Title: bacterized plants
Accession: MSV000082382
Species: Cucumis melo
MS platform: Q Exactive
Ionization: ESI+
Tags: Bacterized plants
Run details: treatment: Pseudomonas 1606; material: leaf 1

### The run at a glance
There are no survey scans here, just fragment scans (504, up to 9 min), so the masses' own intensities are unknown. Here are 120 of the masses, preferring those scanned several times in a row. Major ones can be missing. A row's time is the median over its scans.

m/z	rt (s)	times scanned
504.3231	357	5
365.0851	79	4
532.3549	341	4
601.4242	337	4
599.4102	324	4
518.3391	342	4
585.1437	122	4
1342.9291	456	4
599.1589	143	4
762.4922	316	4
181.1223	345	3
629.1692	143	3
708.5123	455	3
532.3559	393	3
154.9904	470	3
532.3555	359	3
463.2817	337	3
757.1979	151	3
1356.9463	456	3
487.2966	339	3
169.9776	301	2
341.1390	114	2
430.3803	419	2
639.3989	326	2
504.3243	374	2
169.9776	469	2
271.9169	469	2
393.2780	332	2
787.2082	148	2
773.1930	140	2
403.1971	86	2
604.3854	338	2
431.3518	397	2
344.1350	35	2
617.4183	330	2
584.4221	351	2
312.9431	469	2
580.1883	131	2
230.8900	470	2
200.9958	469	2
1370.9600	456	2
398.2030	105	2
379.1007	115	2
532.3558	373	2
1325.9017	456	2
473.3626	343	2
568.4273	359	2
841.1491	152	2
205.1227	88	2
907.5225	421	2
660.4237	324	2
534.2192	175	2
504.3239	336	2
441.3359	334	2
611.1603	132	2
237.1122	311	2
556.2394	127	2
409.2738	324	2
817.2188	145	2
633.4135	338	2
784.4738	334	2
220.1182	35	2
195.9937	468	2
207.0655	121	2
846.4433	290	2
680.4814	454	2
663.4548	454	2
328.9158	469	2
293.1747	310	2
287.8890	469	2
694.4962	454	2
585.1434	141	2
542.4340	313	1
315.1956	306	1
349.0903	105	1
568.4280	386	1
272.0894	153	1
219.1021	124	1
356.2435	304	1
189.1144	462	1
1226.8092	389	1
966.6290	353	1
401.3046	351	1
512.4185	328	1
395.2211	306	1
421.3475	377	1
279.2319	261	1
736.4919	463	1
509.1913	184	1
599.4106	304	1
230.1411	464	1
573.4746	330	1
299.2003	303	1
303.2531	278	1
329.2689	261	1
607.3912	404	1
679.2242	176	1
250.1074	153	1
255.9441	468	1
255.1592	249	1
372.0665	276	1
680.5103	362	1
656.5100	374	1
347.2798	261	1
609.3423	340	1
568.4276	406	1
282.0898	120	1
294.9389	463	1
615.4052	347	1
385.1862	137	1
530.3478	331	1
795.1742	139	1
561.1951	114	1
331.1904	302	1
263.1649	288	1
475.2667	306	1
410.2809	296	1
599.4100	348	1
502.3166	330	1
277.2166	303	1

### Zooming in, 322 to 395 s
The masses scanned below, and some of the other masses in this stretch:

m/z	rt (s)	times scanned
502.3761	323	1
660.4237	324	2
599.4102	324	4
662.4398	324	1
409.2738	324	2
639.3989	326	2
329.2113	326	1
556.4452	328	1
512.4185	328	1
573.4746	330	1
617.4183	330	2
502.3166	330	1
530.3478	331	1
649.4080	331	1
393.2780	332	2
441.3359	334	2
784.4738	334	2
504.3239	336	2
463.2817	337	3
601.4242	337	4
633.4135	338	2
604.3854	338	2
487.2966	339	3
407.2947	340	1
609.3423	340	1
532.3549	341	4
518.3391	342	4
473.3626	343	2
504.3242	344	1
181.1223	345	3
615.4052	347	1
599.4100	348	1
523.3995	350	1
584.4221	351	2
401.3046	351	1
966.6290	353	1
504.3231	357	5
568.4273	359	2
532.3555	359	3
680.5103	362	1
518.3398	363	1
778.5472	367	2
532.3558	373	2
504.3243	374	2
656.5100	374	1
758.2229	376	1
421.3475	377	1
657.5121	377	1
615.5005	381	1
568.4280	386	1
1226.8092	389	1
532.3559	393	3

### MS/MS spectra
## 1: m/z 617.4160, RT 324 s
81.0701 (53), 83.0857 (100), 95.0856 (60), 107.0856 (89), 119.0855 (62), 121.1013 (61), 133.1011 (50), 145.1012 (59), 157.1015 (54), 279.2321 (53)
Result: By mass alone: 157.1015 C12H13+, 145.1012 C11H13+, 133.1011 C10H13+, 121.1013 C9H13+, 119.0855 C9H11+, 107.0856 C8H11+, 95.0856 C7H11+, 83.0857 C6H11+, 81.0701 C6H9+. Formula candidates: C35H57N2O7+, score 0.20. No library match.

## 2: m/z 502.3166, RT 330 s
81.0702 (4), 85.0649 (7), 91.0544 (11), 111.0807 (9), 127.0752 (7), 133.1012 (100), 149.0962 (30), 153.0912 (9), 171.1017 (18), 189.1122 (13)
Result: [M+NH4]+ of C29H40O6; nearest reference CCCc1ccc(C2OC(C(O)CO)C3OC(c4ccc(CCC)cc4)OC(CCC)C3O2)cc1, or a close isomer. Class: Benzenoids > Benzene and substituted derivatives.
Peak formulas, by exact mass: m/z 85.0649 C5H9O+; m/z 91.0544 C7H7+; m/z 133.1012 C10H13+; m/z 149.0962 C10H13O+; m/z 153.0912 C9H13O2+; m/z 171.1017 C9H15O3+; m/z 189.1122 C9H17O4+

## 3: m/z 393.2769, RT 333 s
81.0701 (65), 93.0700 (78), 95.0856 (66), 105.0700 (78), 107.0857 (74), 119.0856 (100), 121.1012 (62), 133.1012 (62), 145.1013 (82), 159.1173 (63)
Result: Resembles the [M+H]+ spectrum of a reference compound (CC12CCC3C(CCC4CC(=NO)CCC43C)C1CCC2O, m/z 306.2428); the precursor differs by +C3H5NO2. (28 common, 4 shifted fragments) Ion C22H37N2O4+, neutral C22H36N2O4. Treat the relationship as a lead only.
Peak formulas, by exact mass: m/z 81.0701 C6H9+; m/z 93.0700 C7H9+; m/z 95.0856 C7H11+; m/z 105.0700 C8H9+; m/z 107.0857 C8H11+; m/z 119.0856 C9H11+; m/z 121.1012 C9H13+; m/z 133.1012 C10H13+; m/z 145.1013 C11H13+; m/z 159.1173 C12H15+

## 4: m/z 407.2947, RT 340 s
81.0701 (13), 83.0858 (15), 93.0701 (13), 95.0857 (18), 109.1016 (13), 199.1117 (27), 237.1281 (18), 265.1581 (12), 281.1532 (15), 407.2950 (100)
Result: The ion is C28H39O2+.
Peak formulas, by exact mass: m/z 81.0701 C6H9+; m/z 83.0858 C6H11+; m/z 93.0701 C7H9+; m/z 95.0857 C7H11+; m/z 109.1016 C8H13+; m/z 199.1117 C14H15O+; m/z 237.1281 C17H17O+ (loss of C11H22O); m/z 265.1581 C19H21O+ (loss of C9H18O); m/z 281.1532 C19H21O2+ (loss of C9H18); m/z 407.2950 C28H39O2+ precursor

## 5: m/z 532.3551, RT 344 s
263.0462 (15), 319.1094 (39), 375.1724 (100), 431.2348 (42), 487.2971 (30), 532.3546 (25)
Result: Mass differences fit C2H7N to 487.2971. Formula candidates: C31H51NO4P+, score 0.78. The first would be C31H50NO4P as [M+H]+. Under C31H51NO4P+: peaks explained: 487.2971 C29H44O4P+, 431.2348 C25H36O4P+, 375.1724 C21H28O4P+, 319.1094 C17H20O4P+, 263.0462 C13H12O4P+. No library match.

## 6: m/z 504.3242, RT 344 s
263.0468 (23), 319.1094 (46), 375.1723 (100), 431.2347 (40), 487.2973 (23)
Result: [M+NH4]+ of C29H43O4P; best candidate, uncertain: CC(C)(C)c1cc2c(c(C(C)(C)C)c1)OP(=O)(O)Oc1c(cc(C(C)(C)C)cc1C(C)(C)C)C2.
Peak formulas, by exact mass: m/z 263.0468 C13H12O4P+; m/z 319.1094 C17H20O4P+ (loss of C12H27N); m/z 375.1723 C21H28O4P+ (loss of C8H19N); m/z 431.2347 C25H36O4P+ (loss of C4H11N); m/z 487.2973 C29H44O4P+ (loss of NH3)
Structure candidates for C29H43O4P [M+NH4]+, most likely first: CC(C)(C)c1cc2c(c(C(C)(C)C)c1)OP(=O)(O)Oc1c(cc(C(C)(C)C)cc1C(C)(C)C)C2: 0.63; not listed: 0.37

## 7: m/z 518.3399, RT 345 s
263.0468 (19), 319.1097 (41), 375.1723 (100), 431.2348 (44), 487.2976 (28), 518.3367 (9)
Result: Mass differences fit CH5N to 487.2976. Formula candidates: C30H49NO4P+, score 0.43. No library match.

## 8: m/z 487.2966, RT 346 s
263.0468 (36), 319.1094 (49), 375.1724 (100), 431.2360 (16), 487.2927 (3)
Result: [M+H]+ of C29H43O4P; best candidate, uncertain: CC(C)(C)c1cc2c(c(C(C)(C)C)c1)OP(=O)(O)Oc1c(cc(C(C)(C)C)cc1C(C)(C)C)C2. Likely class: Organic phosphoric acids and derivatives.
Peak formulas, by exact mass: m/z 263.0468 C13H12O4P+; m/z 319.1094 C17H20O4P+ (loss of C12H24); m/z 375.1724 C21H28O4P+ (loss of C8H16); m/z 431.2360 C25H36O4P+ (loss of C4H8); m/z 487.2927 C29H44O4P+ precursor
Structure candidates for C29H43O4P [M+H]+, most likely first: CC(C)(C)c1cc2c(c(C(C)(C)C)c1)OP(=O)(O)Oc1c(cc(C(C)(C)C)cc1C(C)(C)C)C2: 0.54; CC(C)(C)c1ccc2c(C(C)(C)C)c1Cc1c(C(C)(C)C)ccc(c1C(C)(C)C)OP(=O)(O)O2: 0.04; COP1(=O)Oc2c(cc(C(C)(C)C)cc2C(C)(C)C)-c2cc(C(C)(C)C)cc(C(C)(C)C)c2O1: 0.04; CC(C)(C)c1cc2c(c(C(C)(C)C)c1)Cc1c(cc(C(C)(C)C)cc1C(C)(C)C)OP(=O)(O)O2: 0.04; not listed: 0.34

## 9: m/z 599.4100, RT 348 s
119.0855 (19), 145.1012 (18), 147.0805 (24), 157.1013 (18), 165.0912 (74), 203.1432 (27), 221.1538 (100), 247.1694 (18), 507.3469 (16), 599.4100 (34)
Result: Best ion formula, uncertain: C40H55O4+.
Peak formulas, by exact mass: m/z 119.0855 C9H11+; m/z 145.1012 C11H13+; m/z 147.0805 C10H11O+; m/z 157.1013 C12H13+; m/z 165.0912 C10H13O2+; m/z 203.1432 C14H19O+; m/z 221.1538 C14H21O2+; m/z 247.1694 C16H23O2+; m/z 507.3469 C33H47O4+ (loss of C7H8); m/z 599.4100 C40H55O4+ precursor

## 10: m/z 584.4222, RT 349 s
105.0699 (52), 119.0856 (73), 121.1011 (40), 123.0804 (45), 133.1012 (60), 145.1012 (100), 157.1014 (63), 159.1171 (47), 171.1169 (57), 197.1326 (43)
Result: By mass alone: 171.1169 C13H15+, 159.1171 C12H15+, 157.1014 C12H13+, 145.1012 C11H13+, 133.1012 C10H13+, 123.0804 C8H11O+, 121.1011 C9H13+, 119.0856 C9H11+, 105.0699 C8H9+. Formula candidates: C38H54N3O2+, score 0.30. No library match.

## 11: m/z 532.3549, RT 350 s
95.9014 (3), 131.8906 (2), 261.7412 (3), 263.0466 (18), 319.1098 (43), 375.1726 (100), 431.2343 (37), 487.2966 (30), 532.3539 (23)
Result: Mass differences fit C2H7N to 487.2966. Formula candidates: C31H51NO4P+, score 0.71. The first would be C31H50NO4P as [M+H]+. Under C31H51NO4P+: fragment formulas: 487.2966 C29H44O4P+, 431.2343 C25H36O4P+, 375.1726 C21H28O4P+, 319.1098 C17H20O4P+, 263.0466 C13H12O4P+. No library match.

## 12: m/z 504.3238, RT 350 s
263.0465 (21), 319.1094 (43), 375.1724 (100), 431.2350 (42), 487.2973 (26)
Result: [M+NH4]+ of C29H43O4P; best candidate, uncertain: CC(C)(C)c1cc2c(c(C(C)(C)C)c1)OP(=O)(O)Oc1c(cc(C(C)(C)C)cc1C(C)(C)C)C2.
Peak formulas, by exact mass: m/z 263.0465 C13H12O4P+; m/z 319.1094 C17H20O4P+ (loss of C12H27N); m/z 375.1724 C21H28O4P+ (loss of C8H19N); m/z 431.2350 C25H36O4P+ (loss of C4H11N); m/z 487.2973 C29H44O4P+ (loss of NH3)
Structure candidates for C29H43O4P [M+NH4]+, most likely first: CC(C)(C)c1cc2c(c(C(C)(C)C)c1)OP(=O)(O)Oc1c(cc(C(C)(C)C)cc1C(C)(C)C)C2: 0.63; not listed: 0.37

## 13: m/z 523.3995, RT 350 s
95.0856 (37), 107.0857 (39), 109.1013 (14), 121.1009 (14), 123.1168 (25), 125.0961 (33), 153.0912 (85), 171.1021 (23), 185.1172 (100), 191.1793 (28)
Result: Best formula C31H54O6 as [M+H]+; not identified further.
Peak formulas, by exact mass: m/z 95.0856 C7H11+; m/z 107.0857 C8H11+; m/z 109.1013 C8H13+; m/z 121.1009 C9H13+; m/z 123.1168 C9H15+; m/z 125.0961 C8H13O+; m/z 153.0912 C9H13O2+; m/z 171.1021 C9H15O3+; m/z 185.1172 C10H17O3+; m/z 191.1793 C14H23+

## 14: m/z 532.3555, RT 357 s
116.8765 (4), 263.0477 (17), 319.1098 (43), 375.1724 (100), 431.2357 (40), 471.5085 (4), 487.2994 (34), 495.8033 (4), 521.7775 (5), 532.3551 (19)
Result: Formula candidates: C31H51NO4P+, score 0.76. The first would be C31H50NO4P as [M+H]+. Under C31H51NO4P+: peaks explained: 487.2994 C29H44O4P+, 431.2357 C25H36O4P+, 375.1724 C21H28O4P+, 319.1098 C17H20O4P+, 263.0477 C13H12O4P+. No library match.

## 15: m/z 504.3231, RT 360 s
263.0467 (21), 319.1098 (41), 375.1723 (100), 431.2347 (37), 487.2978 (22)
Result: [M+NH4]+ of C29H43O4P; best candidate, uncertain: CC(C)(C)c1cc2c(c(C(C)(C)C)c1)OP(=O)(O)Oc1c(cc(C(C)(C)C)cc1C(C)(C)C)C2.
Peak formulas, by exact mass: m/z 263.0467 C13H12O4P+; m/z 319.1098 C17H20O4P+ (loss of C12H27N); m/z 375.1723 C21H28O4P+ (loss of C8H19N); m/z 431.2347 C25H36O4P+ (loss of C4H11N); m/z 487.2978 C29H44O4P+ (loss of NH3)
Structure candidates for C29H43O4P [M+NH4]+, most likely first: CC(C)(C)c1cc2c(c(C(C)(C)C)c1)OP(=O)(O)Oc1c(cc(C(C)(C)C)cc1C(C)(C)C)C2: 0.63; not listed: 0.37

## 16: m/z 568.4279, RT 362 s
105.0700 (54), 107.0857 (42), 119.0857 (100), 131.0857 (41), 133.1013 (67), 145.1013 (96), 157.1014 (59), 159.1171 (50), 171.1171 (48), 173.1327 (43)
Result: By mass alone: 173.1327 C13H17+, 171.1171 C13H15+, 159.1171 C12H15+, 157.1014 C12H13+, 145.1013 C11H13+, 133.1013 C10H13+, 131.0857 C10H11+, 119.0857 C9H11+, 107.0857 C8H11+, 105.0700 C8H9+. Formula candidates: C36H59NO2P+, score 0.10. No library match.

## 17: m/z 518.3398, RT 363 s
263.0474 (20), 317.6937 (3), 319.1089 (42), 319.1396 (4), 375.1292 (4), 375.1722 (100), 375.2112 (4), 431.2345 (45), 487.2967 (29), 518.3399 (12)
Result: Mass differences fit CH5N to 487.2967. Formula candidates: C30H49NO4P+, score 0.32. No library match.

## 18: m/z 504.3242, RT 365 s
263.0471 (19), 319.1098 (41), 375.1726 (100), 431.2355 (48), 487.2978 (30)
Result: [M+NH4]+ of C29H43O4P; best candidate, uncertain: CC(C)(C)c1cc2c(c(C(C)(C)C)c1)OP(=O)(O)Oc1c(cc(C(C)(C)C)cc1C(C)(C)C)C2.
Peak formulas, by exact mass: m/z 263.0471 C13H12O4P+; m/z 319.1098 C17H20O4P+ (loss of C12H27N); m/z 375.1726 C21H28O4P+ (loss of C8H19N); m/z 431.2355 C25H36O4P+ (loss of C4H11N); m/z 487.2978 C29H44O4P+ (loss of NH3)
Structure candidates for C29H43O4P [M+NH4]+, most likely first: CC(C)(C)c1cc2c(c(C(C)(C)C)c1)OP(=O)(O)Oc1c(cc(C(C)(C)C)cc1C(C)(C)C)C2: 0.63; not listed: 0.37

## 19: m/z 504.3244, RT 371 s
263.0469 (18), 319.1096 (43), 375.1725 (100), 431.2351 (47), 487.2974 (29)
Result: [M+NH4]+ of C29H43O4P; best candidate, uncertain: CC(C)(C)c1cc2c(c(C(C)(C)C)c1)OP(=O)(O)Oc1c(cc(C(C)(C)C)cc1C(C)(C)C)C2.
Peak formulas, by exact mass: m/z 263.0469 C13H12O4P+; m/z 319.1096 C17H20O4P+ (loss of C12H27N); m/z 375.1725 C21H28O4P+ (loss of C8H19N); m/z 431.2351 C25H36O4P+ (loss of C4H11N); m/z 487.2974 C29H44O4P+ (loss of NH3)
Structure candidates for C29H43O4P [M+NH4]+, most likely first: CC(C)(C)c1cc2c(c(C(C)(C)C)c1)OP(=O)(O)Oc1c(cc(C(C)(C)C)cc1C(C)(C)C)C2: 0.63; not listed: 0.37

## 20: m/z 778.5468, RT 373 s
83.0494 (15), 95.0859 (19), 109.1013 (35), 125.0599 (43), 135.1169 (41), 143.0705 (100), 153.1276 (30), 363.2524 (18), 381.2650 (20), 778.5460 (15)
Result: Best ion formula, uncertain: C44H76NO10+.
Peak formulas, by exact mass: m/z 83.0494 C5H7O+; m/z 95.0859 C7H11+; m/z 109.1013 C8H13+; m/z 125.0599 C7H9O2+; m/z 135.1169 C10H15+; m/z 143.0705 C7H11O3+; m/z 153.1276 C10H17O+; m/z 363.2524 C22H35O4+; m/z 381.2650 C22H37O5+; m/z 778.5460 C44H76NO10+ precursor

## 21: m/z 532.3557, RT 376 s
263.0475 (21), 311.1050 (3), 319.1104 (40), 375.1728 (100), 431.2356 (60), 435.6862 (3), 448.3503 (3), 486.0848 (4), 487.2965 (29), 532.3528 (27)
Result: Mass differences fit C2H7N to 487.2965. Formula candidates: C31H51NO4P+, score 0.79. The first would be C31H50NO4P as [M+H]+. Under C31H51NO4P+: peaks explained: 487.2965 C29H44O4P+, 431.2356 C25H36O4P+, 375.1728 C21H28O4P+, 319.1104 C17H20O4P+, 263.0475 C13H12O4P+. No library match.

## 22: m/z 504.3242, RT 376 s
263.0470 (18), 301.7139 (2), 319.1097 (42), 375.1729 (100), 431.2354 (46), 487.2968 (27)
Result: [M+NH4]+ of C29H43O4P; best candidate, uncertain: CC(C)(C)c1cc2c(c(C(C)(C)C)c1)OP(=O)(O)Oc1c(cc(C(C)(C)C)cc1C(C)(C)C)C2.
Peak formulas, by exact mass: m/z 263.0470 C13H12O4P+; m/z 319.1097 C17H20O4P+ (loss of C12H27N); m/z 375.1729 C21H28O4P+ (loss of C8H19N); m/z 431.2354 C25H36O4P+ (loss of C4H11N); m/z 487.2968 C29H44O4P+ (loss of NH3)
Structure candidates for C29H43O4P [M+NH4]+, most likely first: CC(C)(C)c1cc2c(c(C(C)(C)C)c1)OP(=O)(O)Oc1c(cc(C(C)(C)C)cc1C(C)(C)C)C2: 0.63; not listed: 0.37

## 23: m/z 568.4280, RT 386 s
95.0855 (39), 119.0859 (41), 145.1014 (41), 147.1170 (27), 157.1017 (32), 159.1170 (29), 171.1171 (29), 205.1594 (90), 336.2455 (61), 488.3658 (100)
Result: By mass alone: 171.1171 C13H15+, 159.1170 C12H15+, 157.1017 C12H13+, 147.1170 C11H15+, 145.1014 C11H13+, 119.0859 C9H11+, 95.0855 C7H11+. Formula candidates: C36H59NO2P+, score 0.12. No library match.

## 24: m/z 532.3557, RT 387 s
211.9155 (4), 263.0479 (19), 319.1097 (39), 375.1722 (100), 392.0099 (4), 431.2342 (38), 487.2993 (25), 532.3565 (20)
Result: Formula candidates: C31H51NO4P+, score 0.75. The first would be C31H50NO4P as [M+H]+. Under C31H51NO4P+: assigned ions: 487.2993 C29H44O4P+, 431.2342 C25H36O4P+, 375.1722 C21H28O4P+, 319.1097 C17H20O4P+, 263.0479 C13H12O4P+. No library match.

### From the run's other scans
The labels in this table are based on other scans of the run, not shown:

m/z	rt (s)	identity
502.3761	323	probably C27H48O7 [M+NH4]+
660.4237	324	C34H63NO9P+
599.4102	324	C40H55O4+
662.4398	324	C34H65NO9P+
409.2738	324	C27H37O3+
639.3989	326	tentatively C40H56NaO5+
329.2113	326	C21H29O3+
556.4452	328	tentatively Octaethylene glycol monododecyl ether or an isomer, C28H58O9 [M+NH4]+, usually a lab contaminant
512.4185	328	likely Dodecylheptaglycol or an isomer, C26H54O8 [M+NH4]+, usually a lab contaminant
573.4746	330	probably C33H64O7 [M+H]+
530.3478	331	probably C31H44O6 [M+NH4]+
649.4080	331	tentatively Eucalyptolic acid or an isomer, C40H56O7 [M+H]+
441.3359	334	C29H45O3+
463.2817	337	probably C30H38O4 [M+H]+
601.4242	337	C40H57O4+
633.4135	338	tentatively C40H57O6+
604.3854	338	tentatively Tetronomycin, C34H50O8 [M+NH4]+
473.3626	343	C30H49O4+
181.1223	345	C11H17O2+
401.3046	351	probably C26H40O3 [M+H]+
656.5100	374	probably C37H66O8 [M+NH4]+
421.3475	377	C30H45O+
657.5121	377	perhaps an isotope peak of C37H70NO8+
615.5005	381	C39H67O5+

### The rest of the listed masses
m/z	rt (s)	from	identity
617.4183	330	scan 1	unknown
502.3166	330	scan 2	tentatively CCCc1ccc(C2OC(C(O)CO)C3OC(c4ccc(CCC)cc4)OC(CCC)C3O2)cc1 or an isomer, C29H40O6 [M+NH4]+
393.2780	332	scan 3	probably C22H36N2O4 [M+H]+
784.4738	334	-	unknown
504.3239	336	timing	probably [M+NH4]+ of the molecule that gives 487.2966 (C29H43O4P), usually a lab contaminant
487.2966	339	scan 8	tentatively CC(C)(C)c1cc2c(c(C(C)(C)C)c1)OP(=O)(O)Oc1c(cc(C(C)(C)C)cc1C(C)(C)C)C2, C29H43O4P [M+H]+, usually a lab contaminant
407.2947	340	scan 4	C28H39O2+
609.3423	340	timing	probably [M+Na]+ of the molecule that gives 604.3854 (tentatively Tetronomycin)
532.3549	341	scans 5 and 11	unknown
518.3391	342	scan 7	unknown
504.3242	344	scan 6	tentatively CC(C)(C)c1cc2c(c(C(C)(C)C)c1)OP(=O)(O)Oc1c(cc(C(C)(C)C)cc1C(C)(C)C)C2, C29H43O4P [M+NH4]+, usually a lab contaminant
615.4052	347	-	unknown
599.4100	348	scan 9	tentatively C40H55O4+
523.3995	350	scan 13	probably C31H54O6 [M+H]+
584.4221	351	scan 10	unknown
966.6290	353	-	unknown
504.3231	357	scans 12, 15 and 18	tentatively CC(C)(C)c1cc2c(c(C(C)(C)C)c1)OP(=O)(O)Oc1c(cc(C(C)(C)C)cc1C(C)(C)C)C2, C29H43O4P [M+NH4]+, usually a lab contaminant
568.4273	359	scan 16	unknown
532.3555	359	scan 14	unknown
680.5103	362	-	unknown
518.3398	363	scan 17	unknown
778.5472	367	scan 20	tentatively C44H76NO10+
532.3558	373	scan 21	unknown
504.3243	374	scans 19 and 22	tentatively CC(C)(C)c1cc2c(c(C(C)(C)C)c1)OP(=O)(O)Oc1c(cc(C(C)(C)C)cc1C(C)(C)C)C2, C29H43O4P [M+NH4]+, usually a lab contaminant
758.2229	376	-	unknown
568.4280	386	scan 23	unknown
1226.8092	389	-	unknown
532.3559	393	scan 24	unknown

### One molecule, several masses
- At 338 s, 2 masses probably come from one molecule, tentatively Tetronomycin (C34H50O8): 604.3854 [M+NH4]+ and 609.3423 [M+Na]+.
- At 339 s, 2 masses probably come from one molecule, tentatively CC(C)(C)c1cc2c(c(C(C)(C)C)c1)OP(=O)(O)Oc1c(cc(C(C)(C)C)cc1C(C)(C)C)C2 (C29H43O4P), usually a lab contaminant: 487.2966 [M+H]+ and 504.3239 [M+NH4]+.